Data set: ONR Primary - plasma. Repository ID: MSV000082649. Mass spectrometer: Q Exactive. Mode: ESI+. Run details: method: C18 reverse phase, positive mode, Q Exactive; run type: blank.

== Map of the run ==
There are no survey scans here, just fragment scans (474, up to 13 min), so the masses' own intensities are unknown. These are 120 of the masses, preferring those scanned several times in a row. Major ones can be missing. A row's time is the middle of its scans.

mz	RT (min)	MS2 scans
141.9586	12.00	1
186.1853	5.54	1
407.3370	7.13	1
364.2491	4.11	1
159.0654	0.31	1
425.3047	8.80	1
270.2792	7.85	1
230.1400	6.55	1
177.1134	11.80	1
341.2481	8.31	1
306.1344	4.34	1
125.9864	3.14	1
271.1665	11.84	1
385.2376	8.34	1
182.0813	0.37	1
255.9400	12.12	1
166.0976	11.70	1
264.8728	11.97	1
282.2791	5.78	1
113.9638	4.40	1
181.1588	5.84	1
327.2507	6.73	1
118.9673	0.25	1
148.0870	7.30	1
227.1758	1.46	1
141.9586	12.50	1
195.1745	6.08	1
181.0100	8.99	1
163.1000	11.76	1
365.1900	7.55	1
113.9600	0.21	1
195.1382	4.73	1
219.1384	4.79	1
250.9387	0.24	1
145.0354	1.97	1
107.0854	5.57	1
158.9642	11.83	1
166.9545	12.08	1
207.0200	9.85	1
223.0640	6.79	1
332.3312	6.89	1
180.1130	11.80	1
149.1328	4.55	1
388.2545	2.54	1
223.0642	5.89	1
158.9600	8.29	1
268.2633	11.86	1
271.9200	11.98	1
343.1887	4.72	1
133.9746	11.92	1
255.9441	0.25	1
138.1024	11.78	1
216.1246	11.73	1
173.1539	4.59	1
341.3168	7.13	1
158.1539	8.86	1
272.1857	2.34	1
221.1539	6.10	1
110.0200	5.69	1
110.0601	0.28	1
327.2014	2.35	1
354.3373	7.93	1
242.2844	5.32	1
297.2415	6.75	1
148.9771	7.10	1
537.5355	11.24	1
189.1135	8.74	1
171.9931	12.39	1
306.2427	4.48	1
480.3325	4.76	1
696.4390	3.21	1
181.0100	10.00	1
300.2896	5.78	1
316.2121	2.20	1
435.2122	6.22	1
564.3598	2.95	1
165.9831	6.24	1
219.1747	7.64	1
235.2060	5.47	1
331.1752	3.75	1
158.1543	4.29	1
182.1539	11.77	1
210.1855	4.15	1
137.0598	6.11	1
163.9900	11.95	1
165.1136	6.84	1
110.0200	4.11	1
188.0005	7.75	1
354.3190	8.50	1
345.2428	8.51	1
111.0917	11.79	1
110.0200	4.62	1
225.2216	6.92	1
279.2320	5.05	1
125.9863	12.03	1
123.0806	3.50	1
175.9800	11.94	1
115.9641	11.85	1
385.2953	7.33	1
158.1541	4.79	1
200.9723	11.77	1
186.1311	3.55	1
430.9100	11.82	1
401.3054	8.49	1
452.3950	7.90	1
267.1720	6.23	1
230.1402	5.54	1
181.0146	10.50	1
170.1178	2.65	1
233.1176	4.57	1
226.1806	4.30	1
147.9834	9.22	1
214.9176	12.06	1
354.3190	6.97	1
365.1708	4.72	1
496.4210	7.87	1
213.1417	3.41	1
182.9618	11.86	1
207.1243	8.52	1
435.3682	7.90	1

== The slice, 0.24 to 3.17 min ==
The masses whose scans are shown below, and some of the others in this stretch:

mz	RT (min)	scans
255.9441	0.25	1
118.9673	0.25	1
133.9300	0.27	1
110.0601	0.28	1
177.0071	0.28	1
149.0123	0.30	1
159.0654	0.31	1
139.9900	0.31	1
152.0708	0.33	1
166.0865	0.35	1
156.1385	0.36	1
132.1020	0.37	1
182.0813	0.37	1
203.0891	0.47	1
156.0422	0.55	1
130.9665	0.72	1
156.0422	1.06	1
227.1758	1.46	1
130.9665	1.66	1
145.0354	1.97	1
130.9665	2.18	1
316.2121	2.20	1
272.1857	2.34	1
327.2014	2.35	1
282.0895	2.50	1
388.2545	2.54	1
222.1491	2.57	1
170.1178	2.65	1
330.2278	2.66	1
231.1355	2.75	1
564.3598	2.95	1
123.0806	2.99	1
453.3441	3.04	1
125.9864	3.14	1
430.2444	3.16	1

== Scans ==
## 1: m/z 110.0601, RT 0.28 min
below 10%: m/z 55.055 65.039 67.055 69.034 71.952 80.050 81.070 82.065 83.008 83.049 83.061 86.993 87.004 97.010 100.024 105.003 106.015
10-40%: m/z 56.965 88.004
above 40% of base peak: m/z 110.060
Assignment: Best ion formula, uncertain: C6H8NO+.

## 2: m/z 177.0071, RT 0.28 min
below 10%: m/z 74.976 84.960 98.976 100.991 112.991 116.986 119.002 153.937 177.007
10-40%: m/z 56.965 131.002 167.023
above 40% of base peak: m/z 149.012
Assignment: Probably not a sample metabolite as such: calcium adduct ion, CaC4H9O5+. Estimated probability 0.97.

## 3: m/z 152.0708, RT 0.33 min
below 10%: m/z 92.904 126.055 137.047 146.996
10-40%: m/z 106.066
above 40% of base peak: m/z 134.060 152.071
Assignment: Ion C8H10NO2+, likely [M+H]+ of C8H9NO2; structure open. Estimated probability 0.85.
Structure candidates for C8H9NO2 [M+H]+, most likely first: N-Methylanthranilic Acid, CNc1ccccc1C(=O)O: 10%; 2-Amino-3-methylbenzoic acid, Cc1cccc(C(=O)O)c1N: 7%; not listed: 83%
Peaks: 106.066 = C7H8N+ (loss of CH2O2); 126.055 = C6H8NO2+ (loss of C2H2); 134.060 = C8H8NO+ (loss of H2O); 152.071 = C8H10NO2+ precursor

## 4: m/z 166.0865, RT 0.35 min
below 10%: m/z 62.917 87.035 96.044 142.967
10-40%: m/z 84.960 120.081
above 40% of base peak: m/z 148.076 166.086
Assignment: Ion C9H12NO2+, likely [M+H]+ of C9H11NO2; structure open. Estimated probability 0.86.
Structure candidates for C9H11NO2 [M+H]+, most likely first: Atrolactamide, CC(O)(C(N)=O)c1ccccc1: 14%; not listed: 86%
Peaks: 120.081 = C8H10N+ (loss of CH2O2); 148.076 = C9H10NO+ (loss of H2O); 166.086 = C9H12NO2+ precursor

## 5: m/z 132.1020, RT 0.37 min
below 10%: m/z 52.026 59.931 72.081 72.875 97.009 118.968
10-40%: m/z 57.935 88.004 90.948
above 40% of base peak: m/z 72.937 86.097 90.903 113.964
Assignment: Ion C6H14NO2+, likely [M+H]+ of C6H13NO2; structure open. Much of the strong signal is not assigned to this ion.

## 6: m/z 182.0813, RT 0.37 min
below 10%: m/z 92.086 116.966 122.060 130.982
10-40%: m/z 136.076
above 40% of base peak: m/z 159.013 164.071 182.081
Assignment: Ion C9H12NO3+, likely [M+H]+ of C9H11NO3; structure open. Estimated probability 0.96.
Peaks: 136.076 = C8H10NO+ (loss of CH2O2); 164.071 = C9H10NO2+ (loss of H2O); 182.081 = C9H12NO3+ precursor

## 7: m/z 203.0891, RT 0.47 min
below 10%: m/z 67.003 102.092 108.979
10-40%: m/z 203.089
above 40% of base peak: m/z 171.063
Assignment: Best ion formula, uncertain: C7H16NaO5+. Estimated probability 0.89.
Peaks: 171.063 = C6H12NaO4+ (loss of CH4O); 203.089 = C7H16NaO5+ precursor

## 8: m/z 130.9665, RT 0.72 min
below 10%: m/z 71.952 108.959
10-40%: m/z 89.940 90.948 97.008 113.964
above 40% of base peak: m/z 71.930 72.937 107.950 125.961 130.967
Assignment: Likely inorganic or metal-containing ion. Estimated probability 0.80.

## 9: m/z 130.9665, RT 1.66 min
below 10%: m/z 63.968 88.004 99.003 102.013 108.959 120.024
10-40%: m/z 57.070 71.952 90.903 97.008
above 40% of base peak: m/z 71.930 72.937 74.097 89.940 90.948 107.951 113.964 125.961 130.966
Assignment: Probably not a sample metabolite as such: iron adduct ion, FeC2H5NO2+. Estimated probability 0.97.

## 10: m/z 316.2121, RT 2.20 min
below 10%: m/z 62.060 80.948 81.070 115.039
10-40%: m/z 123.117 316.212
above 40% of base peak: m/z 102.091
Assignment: Ion C16H30NO5+, likely [M+H]+ of C16H29NO5; structure open. Estimated probability 0.90. Class: Fatty Acyls.
Structure candidates for C16H29NO5 [M+H]+, most likely first: COC(=O)CCC(=O)OCCN1C(C)(C)CC(O)CC1(C)C: 11%; CC1(C)CC(OC(=O)CCCC(=O)O)CC(C)(C)N1CCO (in silico): 3%; COC(=O)CCC(=O)OC1CC(C)(C)N(CCO)C(C)(C)C1 (in silico): 3%; not listed: 83%
Peaks: 102.091 = C5H12NO+; 123.117 = C9H15+; 316.212 = C16H30NO5+ precursor

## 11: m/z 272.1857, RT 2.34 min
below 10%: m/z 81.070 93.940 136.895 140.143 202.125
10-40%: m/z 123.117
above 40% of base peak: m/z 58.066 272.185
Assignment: Ion C14H26NO4+, likely [M+H]+ of C14H25NO4; structure open. Estimated probability 0.96. Class: Fatty Acyls.
Structure candidates for C14H25NO4 [M+H]+, most likely first: COC(=O)CCC(=O)OC1CC(C)(C)NC(C)(C)C1: 25%; CC1(C)CC(OC(=O)CCCC(=O)O)CC(C)(C)N1: 23%; CC(CC(=O)OC1CC(C)(C)NC(C)(C)C1)C(=O)O: 4%; not listed: 48%
Peaks: 58.066 = C3H8N+; 81.070 = C6H9+; 123.117 = C9H15+; 140.143 = C9H18N+; 272.185 = C14H26NO4+ precursor

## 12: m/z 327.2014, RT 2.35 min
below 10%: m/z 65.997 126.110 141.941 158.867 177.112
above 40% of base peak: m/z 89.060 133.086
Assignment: [M+H]+ of C14H30O8: heptaethylene glycol, OCCOCCOCCOCCOCCOCCOCCO. Estimated probability 0.96. Class: Organooxygen compounds.
Structure candidates for C14H30O8 [M+H]+, most likely first: heptaethylene glycol, OCCOCCOCCOCCOCCOCCOCCO: 96%; not listed: 4%
Peaks: 89.060 = C4H9O2+ (*CCOCCO); 133.086 = C6H13O3+ (*CCOCCOCCO)

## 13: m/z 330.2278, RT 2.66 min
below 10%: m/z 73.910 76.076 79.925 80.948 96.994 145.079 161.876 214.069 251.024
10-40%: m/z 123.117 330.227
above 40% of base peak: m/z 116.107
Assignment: Tentative formulas, best first: C17H32NO5+ 0.64. If right, neutral C17H31NO5, [M+H]+. Assuming C17H32NO5+: fragment formulas: 123.117 C9H15+, 116.107 C6H14NO+, 76.076 C3H10NO+.

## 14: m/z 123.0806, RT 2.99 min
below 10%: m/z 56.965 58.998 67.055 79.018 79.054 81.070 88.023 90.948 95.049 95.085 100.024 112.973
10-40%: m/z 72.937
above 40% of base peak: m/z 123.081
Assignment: Ion C8H11O+, likely [M+H]+ of C8H10O; structure open.

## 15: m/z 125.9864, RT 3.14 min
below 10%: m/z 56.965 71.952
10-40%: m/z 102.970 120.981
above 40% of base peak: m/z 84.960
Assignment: Probably not a sample metabolite as such: calcium adduct ion, CaC3H4NO2+. Estimated probability 0.65.

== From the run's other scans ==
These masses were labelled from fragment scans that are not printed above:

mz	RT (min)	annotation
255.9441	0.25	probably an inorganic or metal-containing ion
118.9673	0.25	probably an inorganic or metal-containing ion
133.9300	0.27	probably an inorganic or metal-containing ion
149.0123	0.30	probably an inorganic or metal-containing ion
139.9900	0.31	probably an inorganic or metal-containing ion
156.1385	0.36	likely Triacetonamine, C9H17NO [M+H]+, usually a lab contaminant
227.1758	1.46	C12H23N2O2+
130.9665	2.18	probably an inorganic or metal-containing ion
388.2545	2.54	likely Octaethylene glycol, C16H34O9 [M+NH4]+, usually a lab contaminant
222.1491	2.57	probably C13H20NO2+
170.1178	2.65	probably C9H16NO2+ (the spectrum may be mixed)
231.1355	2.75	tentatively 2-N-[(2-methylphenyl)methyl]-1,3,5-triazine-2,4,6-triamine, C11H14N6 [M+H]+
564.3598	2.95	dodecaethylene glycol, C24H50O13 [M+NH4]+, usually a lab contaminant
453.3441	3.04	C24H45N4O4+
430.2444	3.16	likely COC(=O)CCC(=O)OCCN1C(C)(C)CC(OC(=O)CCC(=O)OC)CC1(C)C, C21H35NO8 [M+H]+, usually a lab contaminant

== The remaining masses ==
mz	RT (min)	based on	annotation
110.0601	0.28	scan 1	tentatively C6H8NO+
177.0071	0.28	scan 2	probably a calcium adduct ion
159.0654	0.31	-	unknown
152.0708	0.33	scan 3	probably C8H9NO2 [M+H]+
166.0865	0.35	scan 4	probably C9H11NO2 [M+H]+
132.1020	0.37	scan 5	probably C6H13NO2 [M+H]+ (the spectrum may be mixed)
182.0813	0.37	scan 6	probably C9H11NO3 [M+H]+
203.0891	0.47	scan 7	tentatively C7H16NaO5+
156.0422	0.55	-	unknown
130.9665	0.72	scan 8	probably an inorganic or metal-containing ion
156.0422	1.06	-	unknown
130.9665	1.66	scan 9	probably an iron adduct ion
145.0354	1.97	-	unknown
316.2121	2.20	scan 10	probably C16H29NO5 [M+H]+
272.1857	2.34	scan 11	probably C14H25NO4 [M+H]+
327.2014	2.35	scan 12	heptaethylene glycol, C14H30O8 [M+H]+, usually a lab contaminant
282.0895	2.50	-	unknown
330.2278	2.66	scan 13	unknown
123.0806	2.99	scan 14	probably C8H10O [M+H]+
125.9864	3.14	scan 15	probably a calcium adduct ion